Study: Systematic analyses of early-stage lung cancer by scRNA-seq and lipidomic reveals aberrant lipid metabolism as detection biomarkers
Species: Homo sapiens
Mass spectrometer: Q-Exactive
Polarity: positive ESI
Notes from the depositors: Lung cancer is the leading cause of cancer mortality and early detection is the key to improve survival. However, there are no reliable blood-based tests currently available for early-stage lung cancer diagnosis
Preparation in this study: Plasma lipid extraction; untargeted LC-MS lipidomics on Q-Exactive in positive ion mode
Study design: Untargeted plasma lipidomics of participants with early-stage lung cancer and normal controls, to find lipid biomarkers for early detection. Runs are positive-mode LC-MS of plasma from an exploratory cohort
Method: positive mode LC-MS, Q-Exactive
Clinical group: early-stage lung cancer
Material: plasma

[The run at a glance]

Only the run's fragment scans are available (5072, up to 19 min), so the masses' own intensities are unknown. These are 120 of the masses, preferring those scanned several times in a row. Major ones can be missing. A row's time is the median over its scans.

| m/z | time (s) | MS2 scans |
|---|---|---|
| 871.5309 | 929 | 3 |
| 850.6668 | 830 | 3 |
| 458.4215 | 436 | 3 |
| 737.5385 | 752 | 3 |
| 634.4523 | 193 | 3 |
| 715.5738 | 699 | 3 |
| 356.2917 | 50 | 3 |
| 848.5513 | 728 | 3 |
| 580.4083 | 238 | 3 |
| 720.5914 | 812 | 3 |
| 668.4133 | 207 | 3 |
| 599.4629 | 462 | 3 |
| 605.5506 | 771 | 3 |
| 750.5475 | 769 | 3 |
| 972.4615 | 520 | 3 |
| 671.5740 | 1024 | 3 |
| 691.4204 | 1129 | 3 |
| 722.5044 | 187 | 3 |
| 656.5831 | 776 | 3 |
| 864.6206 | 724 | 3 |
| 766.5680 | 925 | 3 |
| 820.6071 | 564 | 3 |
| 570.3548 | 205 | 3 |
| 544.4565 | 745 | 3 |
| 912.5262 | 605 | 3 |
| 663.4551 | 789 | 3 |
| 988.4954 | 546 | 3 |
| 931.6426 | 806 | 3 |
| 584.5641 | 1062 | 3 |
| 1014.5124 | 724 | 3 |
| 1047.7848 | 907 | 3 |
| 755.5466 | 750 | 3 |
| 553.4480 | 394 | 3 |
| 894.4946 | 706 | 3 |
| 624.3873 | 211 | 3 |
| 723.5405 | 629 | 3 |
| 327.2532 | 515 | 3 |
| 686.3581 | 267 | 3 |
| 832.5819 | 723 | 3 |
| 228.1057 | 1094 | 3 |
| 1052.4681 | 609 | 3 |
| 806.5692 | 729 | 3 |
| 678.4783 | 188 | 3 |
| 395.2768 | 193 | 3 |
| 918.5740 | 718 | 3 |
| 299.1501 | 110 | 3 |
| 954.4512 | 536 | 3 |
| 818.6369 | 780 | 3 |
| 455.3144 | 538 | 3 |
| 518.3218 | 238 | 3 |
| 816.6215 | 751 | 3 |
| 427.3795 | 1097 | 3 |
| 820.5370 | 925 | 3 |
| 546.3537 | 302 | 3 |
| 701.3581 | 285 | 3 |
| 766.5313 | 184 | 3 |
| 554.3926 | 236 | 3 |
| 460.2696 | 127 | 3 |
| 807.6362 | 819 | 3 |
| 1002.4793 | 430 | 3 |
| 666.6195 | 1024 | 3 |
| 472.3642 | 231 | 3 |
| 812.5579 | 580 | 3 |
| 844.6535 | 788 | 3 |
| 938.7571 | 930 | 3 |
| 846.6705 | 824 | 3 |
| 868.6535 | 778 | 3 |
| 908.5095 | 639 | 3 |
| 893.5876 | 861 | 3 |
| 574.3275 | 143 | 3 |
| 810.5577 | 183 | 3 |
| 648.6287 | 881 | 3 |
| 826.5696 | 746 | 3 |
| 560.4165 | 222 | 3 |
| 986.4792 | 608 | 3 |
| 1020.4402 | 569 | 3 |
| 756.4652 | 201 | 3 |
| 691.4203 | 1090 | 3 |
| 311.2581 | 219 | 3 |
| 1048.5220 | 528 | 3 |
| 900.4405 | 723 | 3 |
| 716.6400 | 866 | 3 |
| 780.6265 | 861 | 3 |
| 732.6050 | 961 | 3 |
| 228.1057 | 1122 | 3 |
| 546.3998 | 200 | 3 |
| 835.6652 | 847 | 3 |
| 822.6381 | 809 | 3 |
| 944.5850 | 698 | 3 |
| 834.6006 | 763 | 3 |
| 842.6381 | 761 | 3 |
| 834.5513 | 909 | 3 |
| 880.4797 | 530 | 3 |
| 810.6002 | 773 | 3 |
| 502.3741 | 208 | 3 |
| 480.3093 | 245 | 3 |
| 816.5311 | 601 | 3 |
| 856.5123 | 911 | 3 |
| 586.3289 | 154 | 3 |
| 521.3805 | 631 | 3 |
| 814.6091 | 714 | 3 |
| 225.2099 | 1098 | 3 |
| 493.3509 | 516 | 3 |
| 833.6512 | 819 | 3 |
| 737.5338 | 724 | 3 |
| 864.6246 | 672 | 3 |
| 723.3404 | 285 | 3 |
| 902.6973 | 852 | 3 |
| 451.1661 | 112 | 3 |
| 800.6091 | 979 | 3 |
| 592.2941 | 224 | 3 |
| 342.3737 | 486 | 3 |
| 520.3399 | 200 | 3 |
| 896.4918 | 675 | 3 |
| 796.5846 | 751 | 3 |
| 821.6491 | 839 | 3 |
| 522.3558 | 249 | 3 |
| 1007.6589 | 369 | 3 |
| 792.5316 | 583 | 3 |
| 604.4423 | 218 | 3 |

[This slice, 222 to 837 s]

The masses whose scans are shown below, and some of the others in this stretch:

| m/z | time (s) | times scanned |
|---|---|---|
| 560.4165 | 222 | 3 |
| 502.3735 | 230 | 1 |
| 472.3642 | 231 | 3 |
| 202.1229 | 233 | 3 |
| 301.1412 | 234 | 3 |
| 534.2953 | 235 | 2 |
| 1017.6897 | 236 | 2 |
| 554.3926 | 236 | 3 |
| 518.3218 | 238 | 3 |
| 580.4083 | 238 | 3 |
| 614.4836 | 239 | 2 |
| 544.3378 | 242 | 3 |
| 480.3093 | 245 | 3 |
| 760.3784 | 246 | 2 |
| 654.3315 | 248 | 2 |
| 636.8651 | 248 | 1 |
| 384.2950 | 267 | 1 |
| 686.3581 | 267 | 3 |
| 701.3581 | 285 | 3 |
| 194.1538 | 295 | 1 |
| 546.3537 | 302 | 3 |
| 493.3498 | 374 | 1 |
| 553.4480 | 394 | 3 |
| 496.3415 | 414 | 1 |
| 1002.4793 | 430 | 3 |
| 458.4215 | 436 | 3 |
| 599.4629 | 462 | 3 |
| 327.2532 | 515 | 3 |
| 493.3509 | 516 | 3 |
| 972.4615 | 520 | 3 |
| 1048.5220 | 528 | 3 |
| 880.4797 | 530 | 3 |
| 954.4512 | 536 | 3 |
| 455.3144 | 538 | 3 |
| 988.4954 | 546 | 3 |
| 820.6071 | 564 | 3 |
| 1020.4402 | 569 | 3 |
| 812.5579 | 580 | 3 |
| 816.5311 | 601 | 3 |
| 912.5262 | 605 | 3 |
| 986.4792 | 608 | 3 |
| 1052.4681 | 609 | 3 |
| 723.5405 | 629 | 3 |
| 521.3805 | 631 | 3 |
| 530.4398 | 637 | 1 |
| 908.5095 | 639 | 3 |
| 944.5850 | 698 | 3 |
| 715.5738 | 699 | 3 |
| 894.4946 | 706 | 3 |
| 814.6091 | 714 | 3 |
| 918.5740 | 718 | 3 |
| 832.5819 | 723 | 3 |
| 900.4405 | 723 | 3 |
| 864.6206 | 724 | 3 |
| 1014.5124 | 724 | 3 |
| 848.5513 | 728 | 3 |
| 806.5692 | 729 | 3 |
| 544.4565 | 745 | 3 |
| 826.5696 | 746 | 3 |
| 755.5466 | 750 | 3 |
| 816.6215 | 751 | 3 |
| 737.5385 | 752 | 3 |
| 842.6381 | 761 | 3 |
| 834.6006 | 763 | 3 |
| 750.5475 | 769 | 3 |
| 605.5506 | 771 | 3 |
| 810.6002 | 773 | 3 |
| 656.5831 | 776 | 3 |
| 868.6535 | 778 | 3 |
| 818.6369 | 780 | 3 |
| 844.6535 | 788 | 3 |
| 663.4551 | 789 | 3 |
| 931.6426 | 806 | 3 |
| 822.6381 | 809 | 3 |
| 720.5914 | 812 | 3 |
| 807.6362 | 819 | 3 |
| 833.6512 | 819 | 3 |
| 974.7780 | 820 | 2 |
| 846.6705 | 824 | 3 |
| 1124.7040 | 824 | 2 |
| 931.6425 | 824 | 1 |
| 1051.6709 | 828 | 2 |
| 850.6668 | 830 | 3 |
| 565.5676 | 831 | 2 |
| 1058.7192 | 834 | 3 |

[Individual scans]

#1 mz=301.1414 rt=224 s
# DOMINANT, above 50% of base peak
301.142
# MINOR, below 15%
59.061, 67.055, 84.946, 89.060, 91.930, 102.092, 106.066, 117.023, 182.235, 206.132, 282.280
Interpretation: Low-mass fragments fit 106.066 C7H8N+, 89.060 C4H9O2+, 67.055 C5H7+, 59.061 C2H7N2+. Often a marker: 89.060 (polyethylene glycol unit); isomers are possible. No formula scored well. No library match.

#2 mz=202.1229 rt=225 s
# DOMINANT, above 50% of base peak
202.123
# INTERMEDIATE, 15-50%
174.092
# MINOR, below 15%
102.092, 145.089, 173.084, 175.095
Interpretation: Tentatively 6-ethoxy-2,4-dimethylquinoline, CCOc1ccc2nc(C)cc(C)c2c1 (C13H15NO, [M+H]+). (p = 0.67). Likely class: Quinolines and derivatives.
Peaks: 174.092 = C11H12NO+ (C2H4 lost); 202.123 = precursor
Candidates for C13H15NO [M+H]+, with the chance of each: 0.67 6-ethoxy-2,4-dimethylquinoline, CCOc1ccc2nc(C)cc(C)c2c1; 0.33 not listed

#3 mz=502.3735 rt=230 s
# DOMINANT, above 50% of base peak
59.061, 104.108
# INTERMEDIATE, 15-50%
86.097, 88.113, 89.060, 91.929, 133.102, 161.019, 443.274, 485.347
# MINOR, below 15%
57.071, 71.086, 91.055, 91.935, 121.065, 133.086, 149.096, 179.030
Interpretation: Tentative composition C27H52NO7+. (p = 0.75).
Peaks: 57.071 = C4H9+; 71.086 = C5H11+; 91.055 = C7H7+; 121.065 = C8H9O+; 133.102 = C10H13+; 149.096 = C10H13O+; 485.347 = C27H49O7+ (NH3 lost)

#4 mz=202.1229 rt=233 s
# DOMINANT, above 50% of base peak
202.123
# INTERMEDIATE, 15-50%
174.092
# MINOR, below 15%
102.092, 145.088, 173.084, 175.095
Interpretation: Tentatively 6-ethoxy-2,4-dimethylquinoline, CCOc1ccc2nc(C)cc(C)c2c1 (C13H15NO, [M+H]+). (p = 0.67).
Peaks: 174.092 = C11H12NO+ (C2H4 lost); 202.123 = precursor
Candidates for C13H15NO [M+H]+, with the chance of each: 0.67 6-ethoxy-2,4-dimethylquinoline, CCOc1ccc2nc(C)cc(C)c2c1; 0.33 not listed

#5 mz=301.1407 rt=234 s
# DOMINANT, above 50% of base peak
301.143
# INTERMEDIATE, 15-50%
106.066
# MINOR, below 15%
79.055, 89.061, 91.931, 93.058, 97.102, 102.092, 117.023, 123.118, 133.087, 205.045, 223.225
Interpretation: Low-mass fragments fit 123.118 C9H15+, 106.066 C7H8N+, 97.102 C7H13+, 89.061 C4H9O2+, 79.055 C6H7+. Often a marker: 89.061 (polyethylene glycol unit); isomers are possible. No formula scored well. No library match.

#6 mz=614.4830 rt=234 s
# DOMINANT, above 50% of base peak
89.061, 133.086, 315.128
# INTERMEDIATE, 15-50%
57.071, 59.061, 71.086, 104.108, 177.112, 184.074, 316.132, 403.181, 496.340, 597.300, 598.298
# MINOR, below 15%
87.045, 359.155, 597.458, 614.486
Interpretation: Tentative composition C31H68NO10+. (p = 0.89). Likely class: Organooxygen compounds.
Peaks: 57.071 = C4H9+; 71.086 = C5H11+; 87.045 = C4H7O2+; 89.061 = C4H9O2+; 133.086 = C6H13O3+; 177.112 = C8H17O4+; 315.128 = C11H23O10+; 597.458 = C31H65O10+ (NH3 lost); 614.486 = precursor

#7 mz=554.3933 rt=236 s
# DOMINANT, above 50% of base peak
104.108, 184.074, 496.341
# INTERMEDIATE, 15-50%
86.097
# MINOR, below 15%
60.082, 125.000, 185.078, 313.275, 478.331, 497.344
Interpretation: Likely formula C26H53N2O7P ([M+NH4]+, ion C26H57N3O7P+). (p = 0.72).
Peaks: 60.082 = C3H10N+; 86.097 = C5H12N+; 104.108 = C5H14NO+; 125.000 = C2H6O4P+; 478.331 = C24H49NO6P+ (C2H8N2O lost); 496.341 = C24H51NO7P+ (C2H6N2 lost)

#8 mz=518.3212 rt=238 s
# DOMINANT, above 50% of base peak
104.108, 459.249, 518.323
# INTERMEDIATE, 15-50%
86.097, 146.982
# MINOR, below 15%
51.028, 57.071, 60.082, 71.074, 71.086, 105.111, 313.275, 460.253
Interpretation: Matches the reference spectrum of LPC 16:0: C24H50NO7P, ion [M+Na]+.
Peaks: 57.071 = C4H9+; 60.082 = C3H10N+; 71.086 = C5H11+; 86.097 = C5H12N+; 104.108 = C5H14NO+; 146.982 = C2H5NaO4P+; 313.275 = C19H37O3+; 459.249 = C21H41NaO7P+ (C3H9N lost); 518.323 = precursor

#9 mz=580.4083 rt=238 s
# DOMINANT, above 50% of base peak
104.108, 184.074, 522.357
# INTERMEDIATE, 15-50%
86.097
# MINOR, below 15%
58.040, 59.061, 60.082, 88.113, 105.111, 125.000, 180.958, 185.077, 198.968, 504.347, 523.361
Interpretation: Tentative composition C28H59N3O7P+. (p = 0.74). Likely class: Glycerophospholipids.
Peaks: 59.061 = C2H7N2+; 60.082 = C3H10N+; 86.097 = C5H12N+; 104.108 = C5H14NO+; 125.000 = C2H6O4P+; 522.357 = C26H53NO7P+ (C2H6N2 lost)

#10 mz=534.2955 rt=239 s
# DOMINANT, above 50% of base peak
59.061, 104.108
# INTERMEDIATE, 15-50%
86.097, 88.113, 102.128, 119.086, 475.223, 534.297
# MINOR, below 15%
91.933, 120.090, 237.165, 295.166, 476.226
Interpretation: Appears at about the same time as scan 8, and the two masses fit one molecule, C24H50NO7P, as [M+Na]+ there and [M+K]+ here. A weak lead: LPC 16:0, C24H50NO7P, [M+K]+. (p = 0.62).
Peaks: 86.097 = C5H12N+; 88.113 = C5H14N+; 102.128 = C6H16N+; 104.108 = C5H14NO+; 119.086 = C9H11+; 237.165 = C18H21+; 475.223 = C21H41KO7P+ (C3H9N lost); 534.297 = precursor

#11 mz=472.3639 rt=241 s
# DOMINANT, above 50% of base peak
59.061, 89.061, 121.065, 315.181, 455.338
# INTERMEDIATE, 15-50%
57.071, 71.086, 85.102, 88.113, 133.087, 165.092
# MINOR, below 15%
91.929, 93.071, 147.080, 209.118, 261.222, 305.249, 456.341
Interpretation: Tentative composition C26H50NO6+. (p = 0.74).
Peaks: 57.071 = C4H9+; 71.086 = C5H11+; 85.102 = C6H13+; 93.071 = C7H9+; 121.065 = C8H9O+; 147.080 = C10H11O+; 165.092 = C10H13O2+; 209.118 = C12H17O3+; 315.181 = C16H27O6+; 455.338 = C26H47O6+ (NH3 lost)

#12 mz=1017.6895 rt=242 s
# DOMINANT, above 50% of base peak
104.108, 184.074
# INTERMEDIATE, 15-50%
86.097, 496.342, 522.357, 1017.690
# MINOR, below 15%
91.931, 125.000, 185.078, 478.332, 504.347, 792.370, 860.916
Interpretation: Low-mass fragments fit 104.108 C5H14NO+, 86.097 C5H12N+. Often a marker: 104.108 (choline); isomers are possible. No formula scored well. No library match.

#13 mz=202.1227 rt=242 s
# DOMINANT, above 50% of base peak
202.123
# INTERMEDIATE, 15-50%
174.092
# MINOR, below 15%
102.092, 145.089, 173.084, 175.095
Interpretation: Tentatively 6-ethoxy-2,4-dimethylquinoline, CCOc1ccc2nc(C)cc(C)c2c1 (C13H15NO, [M+H]+). (p = 0.67).
Peaks: 174.092 = C11H12NO+ (C2H4 lost); 202.123 = precursor
Candidates for C13H15NO [M+H]+, with the chance of each: 0.67 6-ethoxy-2,4-dimethylquinoline, CCOc1ccc2nc(C)cc(C)c2c1; 0.33 not listed

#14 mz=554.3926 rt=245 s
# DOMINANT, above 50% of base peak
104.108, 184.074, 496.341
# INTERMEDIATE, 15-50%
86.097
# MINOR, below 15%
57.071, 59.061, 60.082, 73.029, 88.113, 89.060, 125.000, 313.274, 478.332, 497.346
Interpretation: Likely formula C26H53N2O7P ([M+NH4]+, ion C26H57N3O7P+). (p = 0.72).
Peaks: 59.061 = C2H7N2+; 60.082 = C3H10N+; 73.029 = C3H5O2+; 86.097 = C5H12N+; 104.108 = C5H14NO+; 125.000 = C2H6O4P+; 478.332 = C24H49NO6P+ (C2H8N2O lost); 496.341 = C24H51NO7P+ (C2H6N2 lost)

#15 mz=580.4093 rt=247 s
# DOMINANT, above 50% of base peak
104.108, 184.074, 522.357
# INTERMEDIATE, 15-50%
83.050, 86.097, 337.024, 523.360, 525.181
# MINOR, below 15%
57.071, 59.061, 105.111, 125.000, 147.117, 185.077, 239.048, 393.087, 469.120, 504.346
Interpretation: Tentative composition C28H59N3O7P+. (p = 0.74).
Peaks: 57.071 = C4H9+; 59.061 = C2H7N2+; 83.050 = C5H7O+; 86.097 = C5H12N+; 104.108 = C5H14NO+; 125.000 = C2H6O4P+; 147.117 = C11H15+; 504.346 = C26H51NO6P+ (C2H8N2O lost); 522.357 = C26H53NO7P+ (C2H6N2 lost)

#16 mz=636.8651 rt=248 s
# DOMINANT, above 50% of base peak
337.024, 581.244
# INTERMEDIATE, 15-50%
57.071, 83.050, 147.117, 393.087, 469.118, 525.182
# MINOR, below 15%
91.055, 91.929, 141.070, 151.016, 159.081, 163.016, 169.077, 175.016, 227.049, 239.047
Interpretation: Low-mass fragments fit 147.117 C11H15+, 91.055 C7H7+, 57.071 C4H9+. No formula scored well. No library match.

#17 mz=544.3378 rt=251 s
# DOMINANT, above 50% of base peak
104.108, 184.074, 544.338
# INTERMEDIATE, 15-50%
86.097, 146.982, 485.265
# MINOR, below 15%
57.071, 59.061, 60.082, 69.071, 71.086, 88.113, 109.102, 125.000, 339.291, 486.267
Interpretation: Tentative composition C26H52NNaO7P+. (p = 0.81). Likely class: Glycerophospholipids.
Peaks: 60.082 = C3H10N+; 86.097 = C5H12N+; 104.108 = C5H14NO+; 146.982 = C2H5NaO4P+; 485.265 = C23H43NaO7P+ (C3H9N lost); 544.338 = precursor

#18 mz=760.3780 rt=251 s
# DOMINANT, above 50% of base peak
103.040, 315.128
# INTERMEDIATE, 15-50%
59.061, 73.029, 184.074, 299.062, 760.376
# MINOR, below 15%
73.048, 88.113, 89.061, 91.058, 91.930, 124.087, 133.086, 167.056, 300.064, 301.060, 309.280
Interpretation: Low-mass fragments fit 103.040 C4H7O3+, 89.061 C4H9O2+, 73.029 C3H5O2+, 59.061 C2H7N2+. No formula scored well. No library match.

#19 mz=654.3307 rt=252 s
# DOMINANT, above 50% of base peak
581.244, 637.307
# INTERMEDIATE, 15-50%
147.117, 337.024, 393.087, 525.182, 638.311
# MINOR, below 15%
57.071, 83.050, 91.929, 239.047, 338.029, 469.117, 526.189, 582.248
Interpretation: Tentatively CC(C)(C)c1ccc(OP2(=O)OCC3(CO2)COP(=O)(Oc2ccc(C(C)(C)C)cc2C(C)(C)C)OC3)c(C(C)(C)C)c1 (C33H50O8P2, [M+NH4]+). (p = 0.65).
Peaks: 57.071 = C4H9+; 83.050 = C5H7O+; 147.117 = C11H15+; 393.087 = C15H23O8P2+; 469.117 = C21H27O8P2+; 525.182 = C25H35O8P2+; 581.244 = C29H43O8P2+ (C4H11N lost); 637.307 = C33H51O8P2+ (NH3 lost)
Candidates for C33H50O8P2 [M+NH4]+, with the chance of each: 0.65 CC(C)(C)c1ccc(OP2(=O)OCC3(CO2)COP(=O)(Oc2ccc(C(C)(C)C)cc2C(C)(C)C)OC3)c(C(C)(C)C)c1; 0.35 not listed

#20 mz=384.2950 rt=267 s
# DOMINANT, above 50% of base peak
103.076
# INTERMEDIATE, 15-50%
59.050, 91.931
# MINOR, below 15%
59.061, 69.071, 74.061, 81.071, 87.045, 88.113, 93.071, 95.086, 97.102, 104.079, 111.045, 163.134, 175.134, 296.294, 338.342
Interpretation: Low-mass fragments fit 95.086 C7H11+, 88.113 C5H14N+, 81.071 C6H9+, 69.071 C5H9+, 59.061 C2H7N2+, 59.050 C3H7O+. No formula scored well. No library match.

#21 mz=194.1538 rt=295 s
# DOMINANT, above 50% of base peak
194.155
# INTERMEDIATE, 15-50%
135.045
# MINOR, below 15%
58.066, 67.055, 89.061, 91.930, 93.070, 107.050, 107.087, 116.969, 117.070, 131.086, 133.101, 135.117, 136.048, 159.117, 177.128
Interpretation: Likely formula C12H19NO ([M+H]+, ion C12H20NO+).

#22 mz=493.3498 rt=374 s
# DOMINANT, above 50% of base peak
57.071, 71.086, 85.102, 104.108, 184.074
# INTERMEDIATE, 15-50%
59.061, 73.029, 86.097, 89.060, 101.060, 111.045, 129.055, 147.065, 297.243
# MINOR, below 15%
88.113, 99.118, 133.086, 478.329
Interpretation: Low-mass fragments fit 104.108 C5H14NO+, 99.118 C7H15+, 89.060 C4H9O2+, 88.113 C5H14N+, 86.097 C5H12N+, 85.102 C6H13+, 73.029 C3H5O2+, 71.086 C5H11+, 59.061 C2H7N2+, 57.071 C4H9+. Often a marker: 104.108 (choline), 89.060 (polyethylene glycol unit); isomers are possible. No formula scored well. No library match.

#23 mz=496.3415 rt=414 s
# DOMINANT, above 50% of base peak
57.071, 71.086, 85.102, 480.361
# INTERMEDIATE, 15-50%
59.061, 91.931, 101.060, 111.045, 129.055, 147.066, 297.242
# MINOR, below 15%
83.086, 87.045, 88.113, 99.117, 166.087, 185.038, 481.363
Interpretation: The ion is C24H51NO7P+. (p = 0.93). Likely class: Glycerophospholipids. A better scan would help confirm this.
Peaks: 57.071 = C4H9+; 71.086 = C5H11+; 83.086 = C6H11+; 85.102 = C6H13+; 87.045 = C4H7O2+; 88.113 = C5H14N+; 99.117 = C7H15+; 101.060 = C5H9O2+; 111.045 = C6H7O2+; 129.055 = C6H9O3+; 147.066 = C6H11O4+; 166.087 = C9H12NO2+; 185.038 = C8H10O3P+

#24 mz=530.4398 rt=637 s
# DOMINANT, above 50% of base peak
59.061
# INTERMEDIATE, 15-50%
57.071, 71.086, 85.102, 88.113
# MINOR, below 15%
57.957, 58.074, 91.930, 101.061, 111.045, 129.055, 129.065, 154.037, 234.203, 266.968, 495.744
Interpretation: Low-mass fragments fit 88.113 C5H14N+, 85.102 C6H13+, 71.086 C5H11+, 59.061 C2H7N2+, 57.071 C4H9+. No formula scored well. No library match.

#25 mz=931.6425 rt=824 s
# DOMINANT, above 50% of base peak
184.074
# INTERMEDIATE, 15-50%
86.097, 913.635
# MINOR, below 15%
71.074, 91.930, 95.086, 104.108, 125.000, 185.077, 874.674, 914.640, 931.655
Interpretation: Precursor loses H2O to 913.635. Low-mass fragments fit 104.108 C5H14NO+, 86.097 C5H12N+. No formula scored well. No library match.

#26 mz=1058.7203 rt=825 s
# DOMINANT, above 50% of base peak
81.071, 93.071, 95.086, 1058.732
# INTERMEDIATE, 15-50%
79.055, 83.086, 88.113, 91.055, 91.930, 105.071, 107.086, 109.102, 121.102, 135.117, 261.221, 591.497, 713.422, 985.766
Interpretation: Low-mass fragments fit 135.117 C10H15+, 121.102 C9H13+, 109.102 C8H13+, 107.086 C8H11+, 105.071 C8H9+, 95.086 C7H11+, 93.071 C7H9+, 91.055 C7H7+, 88.113 C5H14N+, 83.086 C6H11+, 81.071 C6H9+, 79.055 C6H7+. Often a marker: 91.055 (benzyl or tropylium); isomers are possible. No formula scored well. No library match.

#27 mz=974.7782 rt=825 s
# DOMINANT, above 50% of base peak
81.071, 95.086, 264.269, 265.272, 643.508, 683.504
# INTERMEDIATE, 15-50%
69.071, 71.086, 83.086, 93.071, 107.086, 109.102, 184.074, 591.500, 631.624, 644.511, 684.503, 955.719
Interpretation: Low-mass fragments fit 109.102 C8H13+, 107.086 C8H11+, 95.086 C7H11+, 93.071 C7H9+, 83.086 C6H11+, 81.071 C6H9+, 71.086 C5H11+, 69.071 C5H9+. No formula scored well. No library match.

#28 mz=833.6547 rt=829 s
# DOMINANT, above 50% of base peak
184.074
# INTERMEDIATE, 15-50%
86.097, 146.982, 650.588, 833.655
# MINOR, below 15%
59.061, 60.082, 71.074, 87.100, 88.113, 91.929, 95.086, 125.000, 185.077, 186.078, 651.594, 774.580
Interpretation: Tentative composition C47H91N2NaO6P+. (p = 0.67).
Peaks: 59.061 = C2H7N2+; 60.082 = C3H10N+; 86.097 = C5H12N+; 774.580 = C44H82NNaO6P+ (C3H9N lost); 833.655 = precursor

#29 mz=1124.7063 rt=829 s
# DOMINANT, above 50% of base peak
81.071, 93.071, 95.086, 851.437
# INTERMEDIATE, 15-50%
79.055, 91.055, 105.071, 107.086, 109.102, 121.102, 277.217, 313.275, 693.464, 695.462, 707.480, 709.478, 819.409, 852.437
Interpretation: Low-mass fragments fit 121.102 C9H13+, 109.102 C8H13+, 107.086 C8H11+, 105.071 C8H9+, 95.086 C7H11+, 93.071 C7H9+, 91.055 C7H7+, 81.071 C6H9+, 79.055 C6H7+. Often a marker: 91.055 (benzyl or tropylium); isomers are possible. No formula scored well. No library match.

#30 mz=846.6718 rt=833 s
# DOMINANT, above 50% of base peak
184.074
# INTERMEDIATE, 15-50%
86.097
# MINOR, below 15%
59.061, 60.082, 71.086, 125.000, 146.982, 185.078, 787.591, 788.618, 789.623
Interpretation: Low-mass fragments fit 86.097 C5H12N+, 59.061 C2H7N2+. No formula scored well. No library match.

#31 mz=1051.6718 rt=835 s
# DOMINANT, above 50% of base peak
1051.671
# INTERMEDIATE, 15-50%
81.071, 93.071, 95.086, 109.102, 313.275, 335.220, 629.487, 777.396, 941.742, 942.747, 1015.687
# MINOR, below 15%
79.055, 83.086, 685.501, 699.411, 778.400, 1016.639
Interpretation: Precursor loses H2O + NH3 to 1016.639. Low-mass fragments fit 109.102 C8H13+, 95.086 C7H11+, 93.071 C7H9+, 83.086 C6H11+, 81.071 C6H9+, 79.055 C6H7+. No formula scored well. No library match.

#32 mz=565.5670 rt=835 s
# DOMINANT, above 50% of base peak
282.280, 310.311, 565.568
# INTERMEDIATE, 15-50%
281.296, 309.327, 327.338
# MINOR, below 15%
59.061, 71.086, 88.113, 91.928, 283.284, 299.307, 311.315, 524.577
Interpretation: [M+H]+ of C36H72N2O2; probably N-[2-(hexadecanoylamino)ethyl]octadecanamide, CCCCCCCCCCCCCCCCCC(=O)NCCNC(=O)CCCCCCCCCCCCCCC or a near isomer. (p = 0.73). Likely class: Fatty Acyls.
Peaks: 281.296 = C18H37N2+; 282.280 = C18H36NO+; 299.307 = C18H39N2O+; 309.327 = C20H41N2+; 310.311 = C20H40NO+; 327.338 = C20H43N2O+; 565.568 = precursor

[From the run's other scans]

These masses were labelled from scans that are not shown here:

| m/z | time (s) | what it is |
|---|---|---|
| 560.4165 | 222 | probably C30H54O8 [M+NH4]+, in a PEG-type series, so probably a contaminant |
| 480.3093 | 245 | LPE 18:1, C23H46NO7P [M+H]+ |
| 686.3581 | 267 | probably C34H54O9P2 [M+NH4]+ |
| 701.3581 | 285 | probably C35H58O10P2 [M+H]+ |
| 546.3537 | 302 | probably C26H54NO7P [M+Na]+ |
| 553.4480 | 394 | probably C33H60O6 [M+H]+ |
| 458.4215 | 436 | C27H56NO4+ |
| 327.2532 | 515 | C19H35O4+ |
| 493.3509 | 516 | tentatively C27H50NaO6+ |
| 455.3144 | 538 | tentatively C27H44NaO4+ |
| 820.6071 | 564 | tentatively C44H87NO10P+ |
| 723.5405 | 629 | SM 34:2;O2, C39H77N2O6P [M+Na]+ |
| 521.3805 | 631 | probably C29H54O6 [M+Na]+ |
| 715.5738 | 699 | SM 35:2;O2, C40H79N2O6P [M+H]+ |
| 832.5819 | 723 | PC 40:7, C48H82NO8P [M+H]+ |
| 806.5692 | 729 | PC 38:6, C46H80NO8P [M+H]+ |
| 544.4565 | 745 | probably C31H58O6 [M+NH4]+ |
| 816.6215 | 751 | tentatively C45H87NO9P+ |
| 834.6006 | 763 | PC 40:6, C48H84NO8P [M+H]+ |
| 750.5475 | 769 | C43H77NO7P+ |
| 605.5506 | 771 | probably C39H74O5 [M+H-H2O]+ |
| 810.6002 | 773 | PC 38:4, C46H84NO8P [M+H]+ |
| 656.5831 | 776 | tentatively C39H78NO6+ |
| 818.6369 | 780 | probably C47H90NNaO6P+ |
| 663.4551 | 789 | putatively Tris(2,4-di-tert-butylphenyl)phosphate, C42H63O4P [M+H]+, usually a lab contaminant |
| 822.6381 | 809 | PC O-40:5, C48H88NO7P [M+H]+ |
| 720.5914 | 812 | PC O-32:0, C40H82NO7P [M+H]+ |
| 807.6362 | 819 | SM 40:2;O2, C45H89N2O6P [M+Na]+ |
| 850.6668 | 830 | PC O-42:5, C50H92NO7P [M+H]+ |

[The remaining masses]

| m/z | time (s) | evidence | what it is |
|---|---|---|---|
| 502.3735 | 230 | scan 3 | tentatively C27H52NO7+ |
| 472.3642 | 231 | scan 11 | tentatively C26H50NO6+, in a PEG-type series, so probably a contaminant |
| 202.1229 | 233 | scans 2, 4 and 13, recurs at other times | tentatively 6-ethoxy-2,4-dimethylquinoline, C13H15NO [M+H]+ (perhaps background, or a peak's tail) |
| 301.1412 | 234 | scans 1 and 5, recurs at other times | not assigned (perhaps background, or a peak's tail) |
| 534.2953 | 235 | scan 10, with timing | probably [M+K]+ of the molecule that gives 518.3218 (putatively LPC 16:0) |
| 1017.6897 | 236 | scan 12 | not assigned |
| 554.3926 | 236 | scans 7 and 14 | probably C26H53N2O7P [M+NH4]+ |
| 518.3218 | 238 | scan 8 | putatively LPC 16:0, C24H50NO7P [M+Na]+ |
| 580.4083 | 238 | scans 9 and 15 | tentatively C28H59N3O7P+ |
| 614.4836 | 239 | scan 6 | tentatively C31H68NO10+ |
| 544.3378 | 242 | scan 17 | tentatively C26H52NNaO7P+ |
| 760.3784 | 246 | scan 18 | not assigned |
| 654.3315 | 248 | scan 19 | tentatively CC(C)(C)c1ccc(OP2(=O)OCC3(CO2)COP(=O)(Oc2ccc(C(C)(C)C)cc2C(C)(C)C)OC3)c(C(C)(C)C)c1, C33H50O8P2 [M+NH4]+, usually a lab contaminant |
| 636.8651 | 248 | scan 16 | not assigned |
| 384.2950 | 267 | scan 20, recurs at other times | not assigned (perhaps background, or a peak's tail) |
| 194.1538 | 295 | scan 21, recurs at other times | probably C12H19NO [M+H]+ (perhaps background, or a peak's tail) |
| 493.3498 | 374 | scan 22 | not assigned |
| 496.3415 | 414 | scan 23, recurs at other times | probably C24H51NO7P+ (perhaps background, or a peak's tail) |
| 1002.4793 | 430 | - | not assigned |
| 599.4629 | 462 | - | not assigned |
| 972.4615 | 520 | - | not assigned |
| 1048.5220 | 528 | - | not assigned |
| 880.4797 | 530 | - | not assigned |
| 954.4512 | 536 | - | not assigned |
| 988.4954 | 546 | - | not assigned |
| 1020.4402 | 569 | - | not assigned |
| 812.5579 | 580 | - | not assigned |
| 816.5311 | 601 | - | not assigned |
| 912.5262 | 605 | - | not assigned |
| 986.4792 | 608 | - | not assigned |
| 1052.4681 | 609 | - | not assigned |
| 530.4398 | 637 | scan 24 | not assigned |
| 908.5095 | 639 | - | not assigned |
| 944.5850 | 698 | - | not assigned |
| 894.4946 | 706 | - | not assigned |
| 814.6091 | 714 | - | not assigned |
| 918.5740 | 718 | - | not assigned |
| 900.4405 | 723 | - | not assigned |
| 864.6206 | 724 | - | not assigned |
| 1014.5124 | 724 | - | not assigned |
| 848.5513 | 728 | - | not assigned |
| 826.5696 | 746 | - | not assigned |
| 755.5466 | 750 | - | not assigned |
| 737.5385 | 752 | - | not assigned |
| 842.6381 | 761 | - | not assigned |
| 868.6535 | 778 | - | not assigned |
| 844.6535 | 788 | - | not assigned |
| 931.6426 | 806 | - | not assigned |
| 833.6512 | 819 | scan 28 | tentatively C47H91N2NaO6P+ |
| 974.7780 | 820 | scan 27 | not assigned |
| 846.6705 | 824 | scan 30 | not assigned |
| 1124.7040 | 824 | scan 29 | not assigned |
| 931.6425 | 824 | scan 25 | not assigned |
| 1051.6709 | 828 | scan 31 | not assigned |
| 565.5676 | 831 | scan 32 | likely N-[2-(hexadecanoylamino)ethyl]octadecanamide or an isomer, C36H72N2O2 [M+H]+, usually a lab contaminant |
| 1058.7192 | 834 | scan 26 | not assigned |

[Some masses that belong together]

- At 238 s, 2 masses probably come from one molecule, putatively LPC 16:0 (C24H50NO7P): 518.3218 [M+Na]+ and 534.2953 [M+K]+.